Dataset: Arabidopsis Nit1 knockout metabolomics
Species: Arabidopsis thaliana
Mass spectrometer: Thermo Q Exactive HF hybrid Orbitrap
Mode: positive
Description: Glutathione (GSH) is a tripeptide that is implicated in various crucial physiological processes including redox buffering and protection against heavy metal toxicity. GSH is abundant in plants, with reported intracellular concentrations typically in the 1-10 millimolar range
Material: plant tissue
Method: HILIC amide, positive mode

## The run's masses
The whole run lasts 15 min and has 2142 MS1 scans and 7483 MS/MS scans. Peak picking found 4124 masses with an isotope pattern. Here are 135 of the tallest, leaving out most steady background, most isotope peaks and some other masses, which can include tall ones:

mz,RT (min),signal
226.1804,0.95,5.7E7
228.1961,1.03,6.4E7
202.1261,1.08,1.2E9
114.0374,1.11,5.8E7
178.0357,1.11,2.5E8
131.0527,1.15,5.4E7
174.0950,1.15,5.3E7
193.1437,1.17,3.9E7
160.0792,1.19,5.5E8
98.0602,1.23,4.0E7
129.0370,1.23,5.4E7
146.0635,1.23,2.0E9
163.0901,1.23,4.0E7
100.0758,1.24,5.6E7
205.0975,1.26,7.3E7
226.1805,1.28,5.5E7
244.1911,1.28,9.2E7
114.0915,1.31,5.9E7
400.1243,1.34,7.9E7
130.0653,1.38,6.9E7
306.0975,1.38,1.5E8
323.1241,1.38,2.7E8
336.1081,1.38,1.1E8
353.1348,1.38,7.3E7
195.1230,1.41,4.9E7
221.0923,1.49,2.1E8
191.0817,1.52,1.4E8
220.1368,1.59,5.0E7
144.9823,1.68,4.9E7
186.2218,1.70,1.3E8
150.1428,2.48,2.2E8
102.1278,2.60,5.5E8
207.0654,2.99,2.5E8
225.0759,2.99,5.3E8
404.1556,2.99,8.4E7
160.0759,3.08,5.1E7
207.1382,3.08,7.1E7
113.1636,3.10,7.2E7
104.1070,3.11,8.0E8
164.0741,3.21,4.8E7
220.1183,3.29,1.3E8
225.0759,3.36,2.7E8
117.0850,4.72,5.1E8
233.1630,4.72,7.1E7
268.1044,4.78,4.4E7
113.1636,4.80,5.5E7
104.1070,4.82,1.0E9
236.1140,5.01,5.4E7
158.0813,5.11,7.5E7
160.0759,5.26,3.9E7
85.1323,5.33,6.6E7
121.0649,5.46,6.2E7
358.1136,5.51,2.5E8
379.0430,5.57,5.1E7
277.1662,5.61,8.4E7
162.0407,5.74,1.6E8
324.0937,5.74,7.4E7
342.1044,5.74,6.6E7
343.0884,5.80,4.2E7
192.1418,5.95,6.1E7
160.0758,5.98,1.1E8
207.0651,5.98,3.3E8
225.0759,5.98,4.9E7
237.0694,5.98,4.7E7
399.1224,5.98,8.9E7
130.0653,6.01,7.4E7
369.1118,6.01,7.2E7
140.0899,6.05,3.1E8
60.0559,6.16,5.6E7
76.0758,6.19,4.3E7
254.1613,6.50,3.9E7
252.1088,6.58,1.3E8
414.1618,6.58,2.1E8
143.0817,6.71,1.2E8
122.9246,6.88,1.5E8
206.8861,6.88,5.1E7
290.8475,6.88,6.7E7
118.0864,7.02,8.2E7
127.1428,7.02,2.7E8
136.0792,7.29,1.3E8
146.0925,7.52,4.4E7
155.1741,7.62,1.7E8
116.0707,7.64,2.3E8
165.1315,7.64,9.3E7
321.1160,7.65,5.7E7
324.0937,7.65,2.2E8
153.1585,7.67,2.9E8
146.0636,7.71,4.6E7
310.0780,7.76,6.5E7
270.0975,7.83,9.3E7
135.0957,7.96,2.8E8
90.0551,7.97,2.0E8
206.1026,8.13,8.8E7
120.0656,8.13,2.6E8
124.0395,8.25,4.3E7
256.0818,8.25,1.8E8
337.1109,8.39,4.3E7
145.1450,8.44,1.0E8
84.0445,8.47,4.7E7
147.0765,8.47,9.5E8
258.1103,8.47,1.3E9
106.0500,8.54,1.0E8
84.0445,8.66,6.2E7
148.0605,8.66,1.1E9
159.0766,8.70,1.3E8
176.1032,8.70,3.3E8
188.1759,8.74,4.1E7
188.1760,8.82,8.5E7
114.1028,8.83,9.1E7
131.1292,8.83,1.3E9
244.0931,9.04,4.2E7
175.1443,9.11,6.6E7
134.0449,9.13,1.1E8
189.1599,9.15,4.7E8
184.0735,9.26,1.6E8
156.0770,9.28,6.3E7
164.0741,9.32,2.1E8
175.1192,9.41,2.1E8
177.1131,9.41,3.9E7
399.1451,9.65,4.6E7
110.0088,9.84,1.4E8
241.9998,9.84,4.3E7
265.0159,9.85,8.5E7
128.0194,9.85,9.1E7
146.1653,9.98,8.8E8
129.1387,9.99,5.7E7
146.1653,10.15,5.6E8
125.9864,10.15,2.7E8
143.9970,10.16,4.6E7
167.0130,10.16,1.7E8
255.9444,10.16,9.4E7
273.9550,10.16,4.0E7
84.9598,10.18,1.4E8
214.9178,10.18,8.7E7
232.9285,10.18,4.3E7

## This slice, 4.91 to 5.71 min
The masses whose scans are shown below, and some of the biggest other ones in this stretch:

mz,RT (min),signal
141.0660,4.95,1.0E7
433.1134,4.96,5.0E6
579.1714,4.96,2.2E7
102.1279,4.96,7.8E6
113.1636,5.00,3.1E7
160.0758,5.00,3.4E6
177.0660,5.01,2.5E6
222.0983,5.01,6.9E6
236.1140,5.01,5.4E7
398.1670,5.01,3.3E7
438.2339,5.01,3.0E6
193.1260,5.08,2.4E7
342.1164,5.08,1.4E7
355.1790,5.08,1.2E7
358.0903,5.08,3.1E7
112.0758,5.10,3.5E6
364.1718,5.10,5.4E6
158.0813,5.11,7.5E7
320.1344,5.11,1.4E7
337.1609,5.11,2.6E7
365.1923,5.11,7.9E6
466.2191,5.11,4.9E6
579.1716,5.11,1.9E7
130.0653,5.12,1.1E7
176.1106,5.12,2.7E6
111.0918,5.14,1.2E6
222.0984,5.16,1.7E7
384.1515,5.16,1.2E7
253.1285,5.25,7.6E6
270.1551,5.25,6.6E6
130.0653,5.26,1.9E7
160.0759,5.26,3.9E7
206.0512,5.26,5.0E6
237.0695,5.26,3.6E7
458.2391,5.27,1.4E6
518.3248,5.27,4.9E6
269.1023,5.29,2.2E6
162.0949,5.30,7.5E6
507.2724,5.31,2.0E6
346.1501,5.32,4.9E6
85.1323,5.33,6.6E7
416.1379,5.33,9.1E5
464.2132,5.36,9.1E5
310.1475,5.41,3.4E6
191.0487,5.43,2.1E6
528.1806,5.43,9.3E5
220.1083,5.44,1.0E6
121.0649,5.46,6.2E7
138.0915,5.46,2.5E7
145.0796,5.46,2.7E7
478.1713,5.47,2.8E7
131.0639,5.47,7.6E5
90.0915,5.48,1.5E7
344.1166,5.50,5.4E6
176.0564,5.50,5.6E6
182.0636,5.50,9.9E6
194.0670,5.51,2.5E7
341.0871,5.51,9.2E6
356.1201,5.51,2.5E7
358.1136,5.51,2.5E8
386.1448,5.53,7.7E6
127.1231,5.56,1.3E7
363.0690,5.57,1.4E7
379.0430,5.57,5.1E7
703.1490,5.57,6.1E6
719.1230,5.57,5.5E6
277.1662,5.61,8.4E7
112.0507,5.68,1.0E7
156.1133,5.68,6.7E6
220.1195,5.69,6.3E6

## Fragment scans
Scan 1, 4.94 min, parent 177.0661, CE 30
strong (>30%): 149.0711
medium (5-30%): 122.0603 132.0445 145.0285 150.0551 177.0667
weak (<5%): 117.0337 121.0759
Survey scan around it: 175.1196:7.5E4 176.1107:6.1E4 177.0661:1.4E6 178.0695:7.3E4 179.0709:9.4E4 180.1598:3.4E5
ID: Likely formula C9H8N2O2 ([M+H]+, ion C9H9N2O2+). (p = 0.93).
Assigned peaks: 177.0667 C9H9N2O2+ precursor | 150.0551 C8H8NO2+ loss of HCN | 149.0711 C8H9N2O+ loss of CO | 132.0445 C8H6NO+ loss of CH3NO | 122.0603 C7H8NO+ loss of C2HNO
Structure candidates for C9H8N2O2 [M+H]+, most likely first: 0.48 N-(5-hydroxy-1H-indol-3-yl)formamide, O=CNc1c[nH]c2ccc(O)cc12 | 0.04 N-(4-hydroxy-1H-indol-3-yl)formamide, O=CNc1c[nH]c2cccc(O)c12 | 0.48 none of these

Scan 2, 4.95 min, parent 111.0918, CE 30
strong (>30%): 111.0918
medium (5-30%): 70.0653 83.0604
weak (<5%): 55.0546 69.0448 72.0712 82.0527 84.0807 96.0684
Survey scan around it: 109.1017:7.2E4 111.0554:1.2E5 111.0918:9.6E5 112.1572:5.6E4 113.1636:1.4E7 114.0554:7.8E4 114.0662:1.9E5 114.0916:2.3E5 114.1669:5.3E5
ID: Composition C6H11N2+; not identified further. (p = 1.00).
Assigned peaks: 111.0918 C6H11N2+ precursor | 84.0807 C5H10N+ loss of HCN | 83.0604 C4H7N2+ loss of C2H4 | 70.0653 C4H8N+ loss of C2H3N | 69.0448 C3H5N2+ loss of C3H6 | 55.0546 C4H7+ loss of C2H4N2

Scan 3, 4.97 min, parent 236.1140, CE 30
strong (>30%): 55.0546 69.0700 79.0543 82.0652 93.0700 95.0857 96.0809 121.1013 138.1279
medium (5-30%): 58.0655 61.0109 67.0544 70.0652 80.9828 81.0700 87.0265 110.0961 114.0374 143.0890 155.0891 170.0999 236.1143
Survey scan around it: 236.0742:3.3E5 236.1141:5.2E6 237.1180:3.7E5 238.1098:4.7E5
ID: Ion formula probably C10H22NOS2+. (p = 0.58).
Assigned peaks: 236.1143 C10H22NOS2+ precursor | 170.0999 C9H16NS+ | 155.0891 C9H15S+ | 143.0890 C8H15S+ loss of C2H7NOS | 138.1279 C9H16N+ | 121.1013 C9H13+ | 114.0374 C5H8NS+ | 110.0961 C7H12N+ | 96.0809 C6H10N+ | 95.0857 C7H11+ | 93.0700 C7H9+ | 87.0265 C4H7S+ | 82.0652 C5H8N+ | 81.0700 C6H9+ | 80.9828 CH5S2+ | 79.0543 C6H7+ | 70.0652 C4H8N+ | 69.0700 C5H9+ | 67.0544 C5H7+ | 61.0109 C2H5S+ | 58.0655 C3H8N+ | 55.0546 C4H7+

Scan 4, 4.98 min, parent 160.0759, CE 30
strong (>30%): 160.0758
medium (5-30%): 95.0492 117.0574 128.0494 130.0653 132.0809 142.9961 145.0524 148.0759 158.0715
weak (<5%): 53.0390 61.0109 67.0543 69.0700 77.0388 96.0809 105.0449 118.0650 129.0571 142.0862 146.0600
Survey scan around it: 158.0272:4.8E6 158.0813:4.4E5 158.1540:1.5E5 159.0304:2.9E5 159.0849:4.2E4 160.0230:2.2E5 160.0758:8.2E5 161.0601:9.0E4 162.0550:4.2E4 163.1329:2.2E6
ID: Composition C10H10NO+; not identified further. (p = 0.99).
Assigned peaks: 146.0600 C9H8NO+ loss of CH2 | 145.0524 C9H7NO+• | 132.0809 C9H10N+ loss of CO | 130.0653 C9H8N+ loss of CH2O | 128.0494 C9H6N+ loss of CH4O | 118.0650 C8H8N+ loss of C2H2O | 117.0574 C8H7N+• | 95.0492 C6H7O+ loss of C4H3N | 77.0388 C6H5+ loss of C4H5NO | 67.0543 C5H7+ loss of C5H3NO | 53.0390 C4H5+

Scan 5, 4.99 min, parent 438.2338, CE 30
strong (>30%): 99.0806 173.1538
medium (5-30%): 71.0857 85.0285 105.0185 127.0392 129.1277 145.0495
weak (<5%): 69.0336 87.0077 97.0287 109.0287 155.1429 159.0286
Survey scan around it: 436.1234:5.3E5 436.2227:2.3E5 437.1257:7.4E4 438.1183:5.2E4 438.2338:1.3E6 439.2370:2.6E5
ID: Likely formula C19H32O10 ([M+NH4]+, ion C19H36NO10+). (p = 0.98).
Assigned peaks: 173.1538 C10H21O2+ | 145.0495 C6H9O4+ | 129.1277 C8H17O+ | 127.0392 C6H7O3+ | 109.0287 C6H5O2+ | 105.0185 C3H5O4+ | 99.0806 C6H11O+ | 97.0287 C5H5O2+ | 85.0285 C4H5O2+ | 71.0857 C5H11+

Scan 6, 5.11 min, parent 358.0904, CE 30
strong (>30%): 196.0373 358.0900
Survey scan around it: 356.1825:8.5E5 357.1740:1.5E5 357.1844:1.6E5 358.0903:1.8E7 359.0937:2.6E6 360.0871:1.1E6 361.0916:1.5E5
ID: Likely formula C13H21NO8 ([M+K]+, ion C13H21KNO8+). Another ion of the same compound would help confirm this. (p = 0.93).
Assigned peaks: 358.0900 C13H21KNO8+ precursor | 196.0373 C7H11KNO3+

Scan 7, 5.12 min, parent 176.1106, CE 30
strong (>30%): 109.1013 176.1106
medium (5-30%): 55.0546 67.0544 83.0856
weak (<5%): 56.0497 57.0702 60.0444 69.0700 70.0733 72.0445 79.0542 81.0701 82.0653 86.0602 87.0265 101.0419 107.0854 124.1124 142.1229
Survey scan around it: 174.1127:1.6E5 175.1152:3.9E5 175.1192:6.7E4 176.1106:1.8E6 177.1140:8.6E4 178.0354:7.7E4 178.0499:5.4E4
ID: Composition C8H18NOS+; not identified further. (p = 0.97).
Assigned peaks: 176.1106 C8H18NOS+ precursor | 142.1229 C8H16NO+ loss of H2S | 109.1013 C8H13+ | 87.0265 C4H7S+ loss of C4H11NO | 86.0602 C4H8NO+ loss of C4H10S | 83.0856 C6H11+ loss of C2H7NOS | 82.0653 C5H8N+ | 81.0701 C6H9+ | 72.0445 C3H6NO+ | 69.0700 C5H9+ | 67.0544 C5H7+ | 57.0702 C4H9+ | 55.0546 C4H7+

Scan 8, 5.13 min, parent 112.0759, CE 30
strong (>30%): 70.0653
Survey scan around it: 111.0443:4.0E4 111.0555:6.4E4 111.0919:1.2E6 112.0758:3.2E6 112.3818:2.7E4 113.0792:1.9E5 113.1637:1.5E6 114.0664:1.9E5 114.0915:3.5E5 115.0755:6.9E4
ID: Composition C6H10NO+; not identified further. (p = 0.98).
Assigned peaks: 70.0653 C4H8N+ loss of C2H2O

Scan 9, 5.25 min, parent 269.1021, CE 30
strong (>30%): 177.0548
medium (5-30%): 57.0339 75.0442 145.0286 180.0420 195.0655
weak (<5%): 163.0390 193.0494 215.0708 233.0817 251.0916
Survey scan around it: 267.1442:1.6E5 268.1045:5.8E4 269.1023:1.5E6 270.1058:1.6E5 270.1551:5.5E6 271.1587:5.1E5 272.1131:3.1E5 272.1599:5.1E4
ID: Composition C13H17O6+; not identified further. (p = 1.00).
Assigned peaks: 195.0655 C10H11O4+ loss of C3H6O2 | 177.0548 C10H9O3+ loss of C3H8O3 | 163.0390 C9H7O3+ | 145.0286 C9H5O2+ | 75.0442 C3H7O2+ | 57.0339 C3H5O+

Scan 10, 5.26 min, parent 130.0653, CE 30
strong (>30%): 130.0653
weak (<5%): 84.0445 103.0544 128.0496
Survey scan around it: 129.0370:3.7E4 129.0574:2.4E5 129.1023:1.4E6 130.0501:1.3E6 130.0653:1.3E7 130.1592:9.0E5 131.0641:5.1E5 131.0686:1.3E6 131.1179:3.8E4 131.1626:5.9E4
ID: Composition C9H8N+; not identified further. May be an in-source fragment. (p = 0.99).
Assigned peaks: 130.0653 C9H8N+ precursor | 103.0544 C8H7+ loss of HCN

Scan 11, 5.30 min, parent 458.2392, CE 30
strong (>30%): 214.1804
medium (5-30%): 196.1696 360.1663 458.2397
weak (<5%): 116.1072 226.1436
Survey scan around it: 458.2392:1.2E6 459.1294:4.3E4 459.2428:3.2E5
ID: Composition C22H36NO9+; not identified further. A better scan would help confirm this. (p = 0.91).
Assigned peaks: 458.2397 C22H36NO9+ precursor | 360.1663 C16H26NO8+ loss of C6H10O | 214.1804 C12H24NO2+ | 196.1696 C12H22NO+ | 116.1072 C6H14NO+

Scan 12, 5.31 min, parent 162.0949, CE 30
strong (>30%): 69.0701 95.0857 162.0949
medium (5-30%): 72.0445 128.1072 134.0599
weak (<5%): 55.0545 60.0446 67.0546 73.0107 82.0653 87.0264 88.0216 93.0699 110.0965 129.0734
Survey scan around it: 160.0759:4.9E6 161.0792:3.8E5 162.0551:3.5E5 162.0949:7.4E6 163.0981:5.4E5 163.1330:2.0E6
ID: Composition C7H16NOS+; not identified further. (p = 0.99).
Assigned peaks: 162.0949 C7H16NOS+ precursor | 128.1072 C7H14NO+ loss of H2S | 95.0857 C7H11+ | 93.0699 C7H9+ | 87.0264 C4H7S+ loss of C3H9NO | 73.0107 C3H5S+ loss of C4H11NO | 72.0445 C3H6NO+ loss of C4H10S | 69.0701 C5H9+ loss of C2H7NOS | 67.0546 C5H7+

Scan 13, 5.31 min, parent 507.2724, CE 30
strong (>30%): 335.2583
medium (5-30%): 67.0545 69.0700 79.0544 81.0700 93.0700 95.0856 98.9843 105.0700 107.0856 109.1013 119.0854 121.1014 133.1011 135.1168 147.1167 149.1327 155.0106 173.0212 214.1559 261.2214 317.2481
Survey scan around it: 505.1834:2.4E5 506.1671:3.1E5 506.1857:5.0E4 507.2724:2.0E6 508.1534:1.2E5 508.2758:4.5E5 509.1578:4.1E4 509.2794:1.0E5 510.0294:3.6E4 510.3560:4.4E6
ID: Lipid LPG 18:3 (C24H43O9P, [M+H]+); chains and positions are not fixed. (p = 0.90).
Assigned peaks: 335.2583 C21H35O3+ | 317.2481 C21H33O2+ | 261.2214 C18H29O+ | 173.0212 C3H10O6P+ | 155.0106 C3H8O5P+ | 149.1327 C11H17+ | 147.1167 C11H15+ | 135.1168 C10H15+ | 133.1011 C10H13+ | 121.1014 C9H13+ | 119.0854 C9H11+ | 109.1013 C8H13+ | 107.0856 C8H11+ | 105.0700 C8H9+ | 98.9843 H4O4P+ | 95.0856 C7H11+ | 93.0700 C7H9+ | 81.0700 C6H9+ | 79.0544 C6H7+ | 69.0700 C5H9+ | 67.0545 C5H7+

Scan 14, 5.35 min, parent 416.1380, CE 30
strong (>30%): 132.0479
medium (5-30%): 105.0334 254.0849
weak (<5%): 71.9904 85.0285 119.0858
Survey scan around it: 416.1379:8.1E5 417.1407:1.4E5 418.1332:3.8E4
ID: Composition C18H26NO8S+; not identified further. (p = 0.95).
Assigned peaks: 254.0849 C12H16NO3S+ | 132.0479 C5H10NOS+ | 105.0334 C7H5O+ | 85.0285 C4H5O2+

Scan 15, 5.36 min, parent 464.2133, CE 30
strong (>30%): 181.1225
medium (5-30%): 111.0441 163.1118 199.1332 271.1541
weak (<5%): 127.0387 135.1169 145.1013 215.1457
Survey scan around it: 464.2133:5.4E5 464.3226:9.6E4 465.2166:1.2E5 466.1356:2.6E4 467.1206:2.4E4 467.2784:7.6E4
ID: Likely formula C20H30O11 ([M+NH4]+, ion C20H34NO11+). (p = 0.98).
Assigned peaks: 271.1541 C14H23O5+ | 199.1332 C11H19O3+ | 181.1225 C11H17O2+ | 163.1118 C11H15O+ | 111.0441 C6H7O2+

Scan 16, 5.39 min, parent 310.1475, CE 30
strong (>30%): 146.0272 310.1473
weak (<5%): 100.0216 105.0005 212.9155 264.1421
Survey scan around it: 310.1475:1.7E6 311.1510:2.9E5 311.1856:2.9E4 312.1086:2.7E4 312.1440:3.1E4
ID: Likely formula C16H23NO3S ([M+H]+, ion C16H24NO3S+). (p = 0.98).
Assigned peaks: 310.1473 C16H24NO3S+ precursor | 146.0272 C5H8NO2S+ | 100.0216 C4H6NS+
Structure candidates for C16H23NO3S [M+H]+, most likely first: 0.16 CCC(C)(C)c1ccc(OCC2NC(C(=O)O)CS2)cc1 | 0.04 Cc1ccc(C(C)(C)C)c(OCC2NC(C(=O)O)CS2)c1 | 0.80 none of these

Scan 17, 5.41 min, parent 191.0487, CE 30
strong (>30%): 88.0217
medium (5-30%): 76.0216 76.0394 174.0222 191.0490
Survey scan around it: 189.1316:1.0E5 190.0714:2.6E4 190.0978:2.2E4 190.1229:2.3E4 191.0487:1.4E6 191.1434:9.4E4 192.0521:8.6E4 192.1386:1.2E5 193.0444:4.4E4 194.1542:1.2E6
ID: Likely formula C6H10N2O3S ([M+H]+, ion C6H11N2O3S+). (p = 1.00).
Assigned peaks: 191.0490 C6H11N2O3S+ precursor | 174.0222 C6H8NO3S+ loss of NH3 | 88.0217 C3H6NS+ | 76.0394 C2H6NO2+ | 76.0216 C2H6NS+
Structure candidates for C6H10N2O3S [M+H]+, most likely first: 0.19 2-[[(4R)-1,3-thiazolidine-4-carbonyl]amino]acetic acid, O=C(O)CNC(=O)C1CSCN1 (in silico) | 0.81 none of these

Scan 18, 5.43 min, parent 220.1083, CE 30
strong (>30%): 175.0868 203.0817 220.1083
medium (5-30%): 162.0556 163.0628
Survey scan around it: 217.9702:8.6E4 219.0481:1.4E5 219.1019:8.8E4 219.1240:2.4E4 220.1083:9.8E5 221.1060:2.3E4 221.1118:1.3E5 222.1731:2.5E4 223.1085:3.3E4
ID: Composition C11H14N3O2+; not identified further. (p = 0.98).
Assigned peaks: 220.1083 C11H14N3O2+ precursor | 203.0817 C11H11N2O2+ loss of NH3 | 175.0868 C10H11N2O+ loss of CH3NO | 162.0556 C9H8NO2+ loss of C2H6N2

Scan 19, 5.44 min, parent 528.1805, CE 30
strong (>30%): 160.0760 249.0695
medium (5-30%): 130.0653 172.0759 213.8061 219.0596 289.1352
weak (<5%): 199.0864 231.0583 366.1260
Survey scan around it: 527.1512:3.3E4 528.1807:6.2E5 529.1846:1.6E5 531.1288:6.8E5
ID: Likely formula C26H29N3O7S ([M+H]+, ion C26H30N3O7S+). (p = 0.95).
Assigned peaks: 219.0596 C11H11N2OS+ | 172.0759 C11H10NO+ | 160.0760 C10H10NO+ | 130.0653 C9H8N+

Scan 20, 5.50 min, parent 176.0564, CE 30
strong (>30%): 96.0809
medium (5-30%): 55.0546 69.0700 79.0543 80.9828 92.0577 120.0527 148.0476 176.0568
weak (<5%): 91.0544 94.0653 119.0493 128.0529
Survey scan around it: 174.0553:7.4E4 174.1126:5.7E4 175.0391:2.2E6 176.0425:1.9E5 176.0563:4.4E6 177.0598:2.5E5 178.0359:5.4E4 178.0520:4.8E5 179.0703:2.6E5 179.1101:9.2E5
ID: Likely formula C7H13NS2 ([M+H]+, ion C7H14NS2+). (p = 0.92).
Assigned peaks: 176.0568 C7H14NS2+ precursor | 96.0809 C6H10N+ loss of CH4S2 | 80.9828 CH5S2+ loss of C6H9N | 79.0543 C6H7+ | 69.0700 C5H9+ | 55.0546 C4H7+
Structure candidates for C7H13NS2 [M+H]+, most likely first: 0.16 CSSCCCCCC#N (in silico) | 0.84 none of these

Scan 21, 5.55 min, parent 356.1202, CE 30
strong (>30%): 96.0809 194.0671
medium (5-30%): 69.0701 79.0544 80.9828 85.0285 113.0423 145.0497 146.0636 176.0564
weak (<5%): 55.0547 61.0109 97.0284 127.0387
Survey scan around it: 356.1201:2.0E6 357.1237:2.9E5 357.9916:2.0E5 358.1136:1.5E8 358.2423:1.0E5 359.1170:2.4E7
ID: Likely 5-Methylthiopentyldesulfoglucosinolate, CSCCCCCC(=NO)SC1OC(CO)C(O)C(O)C1O (C13H25NO6S2, [M+H]+). (p = 0.70).
Assigned peaks: 194.0671 C7H16NOS2+ | 176.0564 C7H14NS2+ | 146.0636 C6H12NOS+ | 145.0497 C6H9O4+ | 113.0423 C6H9S+ | 97.0284 C5H5O2+ | 96.0809 C6H10N+ | 85.0285 C4H5O2+ | 79.0544 C6H7+ | 69.0701 C5H9+
Structure candidates for C13H25NO6S2 [M+H]+, most likely first: 0.70 5-Methylthiopentyldesulfoglucosinolate, CSCCCCCC(=NO)SC1OC(CO)C(O)C(O)C1O | 0.04 C[S+]([O-])CCCCCC(=N)SC1OC(CO)C(O)C(O)C1O | 0.26 none of these

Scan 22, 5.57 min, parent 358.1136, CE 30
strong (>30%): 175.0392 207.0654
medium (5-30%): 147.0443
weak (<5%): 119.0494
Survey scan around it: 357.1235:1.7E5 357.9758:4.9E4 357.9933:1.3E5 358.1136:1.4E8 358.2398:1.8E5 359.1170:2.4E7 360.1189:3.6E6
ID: [M+NH4]+ of C15H16O9; best candidate, uncertain: Sinapoyl malate, COc1cc(C=CC(=O)OC(CC(=O)O)C(=O)O)cc(OC)c1O. (p = 0.55).
Assigned peaks: 207.0654 C11H11O4+ | 175.0392 C10H7O3+ | 147.0443 C9H7O2+ | 119.0494 C8H7O+
Structure candidates for C15H16O9 [M+NH4]+, most likely first: 0.55 Sinapoyl malate, COc1cc(C=CC(=O)OC(CC(=O)O)C(=O)O)cc(OC)c1O | 0.45 none of these

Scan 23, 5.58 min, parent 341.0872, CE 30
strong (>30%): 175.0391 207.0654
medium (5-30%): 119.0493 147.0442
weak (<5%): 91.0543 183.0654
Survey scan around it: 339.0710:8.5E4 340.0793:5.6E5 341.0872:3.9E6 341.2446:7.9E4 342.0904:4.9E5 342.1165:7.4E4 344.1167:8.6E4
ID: Comes out with scan 22, and the two masses fit one molecule, C15H16O9, as [M+NH4]+ there and [M+H]+ here. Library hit: Sinapoyl malate; C15H16O9; [M+H]+; COc1cc(C=CC(=O)OC(CC(=O)O)C(=O)O)cc(OC)c1O.
Assigned peaks: 207.0654 C11H11O4+ | 175.0391 C10H7O3+ | 147.0442 C9H7O2+ coumaroyl acylium | 119.0493 C8H7O+ | 91.0543 C7H7+ benzyl/tropylium

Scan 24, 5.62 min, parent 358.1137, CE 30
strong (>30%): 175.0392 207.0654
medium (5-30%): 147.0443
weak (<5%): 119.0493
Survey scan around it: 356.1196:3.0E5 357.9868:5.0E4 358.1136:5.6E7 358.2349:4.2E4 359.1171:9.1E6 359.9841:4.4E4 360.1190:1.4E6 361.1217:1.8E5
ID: Appears at about the same time as scan 23, and together they fit one molecule, C15H16O9, as [M+H]+ there and [M+NH4]+ here. [M+NH4]+ of C15H16O9; best candidate, uncertain: Sinapoyl malate, COc1cc(C=CC(=O)OC(CC(=O)O)C(=O)O)cc(OC)c1O. (p = 0.55).
Assigned peaks: 207.0654 C11H11O4+ | 175.0392 C10H7O3+ | 147.0443 C9H7O2+ | 119.0493 C8H7O+
Structure candidates for C15H16O9 [M+NH4]+, most likely first: 0.55 Sinapoyl malate, COc1cc(C=CC(=O)OC(CC(=O)O)C(=O)O)cc(OC)c1O | 0.45 none of these

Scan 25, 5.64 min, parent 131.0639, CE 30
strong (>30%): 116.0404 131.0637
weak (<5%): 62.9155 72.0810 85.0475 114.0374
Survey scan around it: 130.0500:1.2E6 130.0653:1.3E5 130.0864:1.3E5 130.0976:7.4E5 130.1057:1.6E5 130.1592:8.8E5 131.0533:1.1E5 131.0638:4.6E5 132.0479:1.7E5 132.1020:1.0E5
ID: Likely formula C5H10N2S ([M+H]+, ion C5H11N2S+). (p = 0.82).
Assigned peaks: 131.0637 C5H11N2S+ precursor | 114.0374 C5H8NS+ loss of NH3 | 72.0810 C4H10N+ loss of CHNS

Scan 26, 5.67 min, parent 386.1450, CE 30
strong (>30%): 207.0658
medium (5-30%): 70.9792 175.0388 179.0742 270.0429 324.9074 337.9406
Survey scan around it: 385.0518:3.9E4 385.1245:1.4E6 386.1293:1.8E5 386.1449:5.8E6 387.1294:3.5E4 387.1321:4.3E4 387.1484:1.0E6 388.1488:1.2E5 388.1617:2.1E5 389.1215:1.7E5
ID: Ion formula probably C17H24NO9+. (p = 0.87).
Assigned peaks: 207.0658 C11H11O4+ | 175.0388 C10H7O3+

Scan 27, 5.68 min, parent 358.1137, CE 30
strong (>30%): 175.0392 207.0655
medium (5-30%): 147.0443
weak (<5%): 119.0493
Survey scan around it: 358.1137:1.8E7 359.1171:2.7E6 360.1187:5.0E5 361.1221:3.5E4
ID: Appears at about the same time as scan 23, and together they fit one molecule, C15H16O9, as [M+H]+ there and [M+NH4]+ here. [M+NH4]+ of C15H16O9; best candidate, uncertain: Sinapoyl malate, COc1cc(C=CC(=O)OC(CC(=O)O)C(=O)O)cc(OC)c1O. (p = 0.55).
Assigned peaks: 207.0655 C11H11O4+ | 175.0392 C10H7O3+ | 147.0443 C9H7O2+ | 119.0493 C8H7O+
Structure candidates for C15H16O9 [M+NH4]+, most likely first: 0.55 Sinapoyl malate, COc1cc(C=CC(=O)OC(CC(=O)O)C(=O)O)cc(OC)c1O | 0.45 none of these

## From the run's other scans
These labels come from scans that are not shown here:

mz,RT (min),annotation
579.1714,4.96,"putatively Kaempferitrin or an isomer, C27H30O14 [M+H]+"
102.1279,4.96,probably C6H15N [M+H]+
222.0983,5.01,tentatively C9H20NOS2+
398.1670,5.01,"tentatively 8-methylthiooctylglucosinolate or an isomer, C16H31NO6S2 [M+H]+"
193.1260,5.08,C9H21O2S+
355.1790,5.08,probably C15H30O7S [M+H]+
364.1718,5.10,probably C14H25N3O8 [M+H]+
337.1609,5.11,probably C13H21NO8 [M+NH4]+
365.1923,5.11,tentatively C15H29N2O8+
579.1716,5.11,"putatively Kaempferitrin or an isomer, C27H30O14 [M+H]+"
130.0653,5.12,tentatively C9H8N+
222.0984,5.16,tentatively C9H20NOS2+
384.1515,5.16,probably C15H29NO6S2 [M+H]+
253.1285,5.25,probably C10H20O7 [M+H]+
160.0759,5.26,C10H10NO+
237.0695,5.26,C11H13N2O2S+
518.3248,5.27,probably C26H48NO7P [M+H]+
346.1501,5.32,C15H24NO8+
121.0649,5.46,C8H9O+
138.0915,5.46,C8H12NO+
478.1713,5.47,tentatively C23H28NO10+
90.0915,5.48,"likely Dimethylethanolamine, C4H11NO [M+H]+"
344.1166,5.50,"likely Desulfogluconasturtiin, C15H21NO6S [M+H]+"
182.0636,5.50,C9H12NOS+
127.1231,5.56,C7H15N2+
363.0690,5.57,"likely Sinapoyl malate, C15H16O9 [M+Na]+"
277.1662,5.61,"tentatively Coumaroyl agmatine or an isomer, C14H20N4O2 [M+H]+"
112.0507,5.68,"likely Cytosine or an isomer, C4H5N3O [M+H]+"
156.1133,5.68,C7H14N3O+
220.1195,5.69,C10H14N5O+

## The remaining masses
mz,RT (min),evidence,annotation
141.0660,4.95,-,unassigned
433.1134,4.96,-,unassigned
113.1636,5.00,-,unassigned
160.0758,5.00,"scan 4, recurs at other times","C10H10NO+ (perhaps background, or a peak's tail)"
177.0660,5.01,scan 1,probably C9H8N2O2 [M+H]+
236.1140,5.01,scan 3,tentatively C10H22NOS2+
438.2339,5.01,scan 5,probably C19H32O10 [M+NH4]+
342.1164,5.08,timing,probably [M+Na]+ of the molecule that gives 358.0903 (C13H21NO8)
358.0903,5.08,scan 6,probably C13H21NO8 [M+K]+
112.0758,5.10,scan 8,C6H10NO+
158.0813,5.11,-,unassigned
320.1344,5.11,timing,probably [M+H]+ of the molecule that gives 337.1609 (C13H21NO8)
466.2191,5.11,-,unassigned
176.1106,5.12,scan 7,C8H18NOS+
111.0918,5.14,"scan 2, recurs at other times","C6H11N2+ (perhaps background, or a peak's tail)"
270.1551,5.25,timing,probably [M+NH4]+ of the molecule that gives 253.1285 (C10H20O7)
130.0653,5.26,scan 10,C9H8N+
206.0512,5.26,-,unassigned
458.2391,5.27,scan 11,probably C22H36NO9+
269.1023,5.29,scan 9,C13H17O6+
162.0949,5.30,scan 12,C7H16NOS+
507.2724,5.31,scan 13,"LPG 18:3, C24H43O9P [M+H]+"
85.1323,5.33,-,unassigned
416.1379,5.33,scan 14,C18H26NO8S+
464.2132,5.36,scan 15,probably C20H30O11 [M+NH4]+
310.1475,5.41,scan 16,probably C16H23NO3S [M+H]+
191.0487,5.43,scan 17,probably C6H10N2O3S [M+H]+
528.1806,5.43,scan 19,probably C26H29N3O7S [M+H]+
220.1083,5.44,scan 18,C11H14N3O2+
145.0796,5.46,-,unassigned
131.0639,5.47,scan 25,probably C5H10N2S [M+H]+
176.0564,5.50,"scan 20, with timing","C7H14NS2+, probably an in-source fragment of the molecule that gives 356.1201 (likely 5-Methylthiopentyldesulfoglucosinolate)"
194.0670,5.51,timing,probably an in-source fragment of the molecule that gives 356.1201 (likely 5-Methylthiopentyldesulfoglucosinolate)
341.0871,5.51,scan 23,"putatively Sinapoyl malate, C15H16O9 [M+H]+"
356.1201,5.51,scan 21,"likely 5-Methylthiopentyldesulfoglucosinolate, C13H25NO6S2 [M+H]+"
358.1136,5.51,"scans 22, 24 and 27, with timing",probably [M+NH4]+ of the molecule that gives 341.0871 (putatively Sinapoyl malate)
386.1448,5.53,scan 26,tentatively C17H24NO9+
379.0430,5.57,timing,probably [M+K]+ of the molecule that gives 363.0690 (likely Sinapoyl malate)
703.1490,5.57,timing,probably [2M+Na]+ of the molecule that gives 363.0690 (likely Sinapoyl malate)
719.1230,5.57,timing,probably [2M+K]+ of the molecule that gives 363.0690 (likely Sinapoyl malate)

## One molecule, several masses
- At 5.08 min, 2 masses probably come from one molecule, C13H21NO8: 358.0903 [M+K]+ and 342.1164 [M+Na]+.
- At 5.11 min, 2 masses probably come from one molecule, C13H21NO8: 337.1609 [M+NH4]+ and 320.1344 [M+H]+.
- At 5.25 min, 2 masses probably come from one molecule, C10H20O7: 253.1285 [M+H]+ and 270.1551 [M+NH4]+.
- At 5.51 min, 3 masses probably come from one molecule, likely 5-Methylthiopentyldesulfoglucosinolate (C13H25NO6S2): 356.1201 [M+H]+, 176.0564 fragment and 194.0670 fragment.
- At 5.51 min, 2 masses probably come from one molecule, putatively Sinapoyl malate (C15H16O9): 341.0871 [M+H]+ and 358.1136 [M+NH4]+.
- At 5.57 min, 4 masses probably come from one molecule, likely Sinapoyl malate (C15H16O9): 363.0690 [M+Na]+, 379.0430 [M+K]+, 703.1490 [2M+Na]+ and 719.1230 [2M+K]+.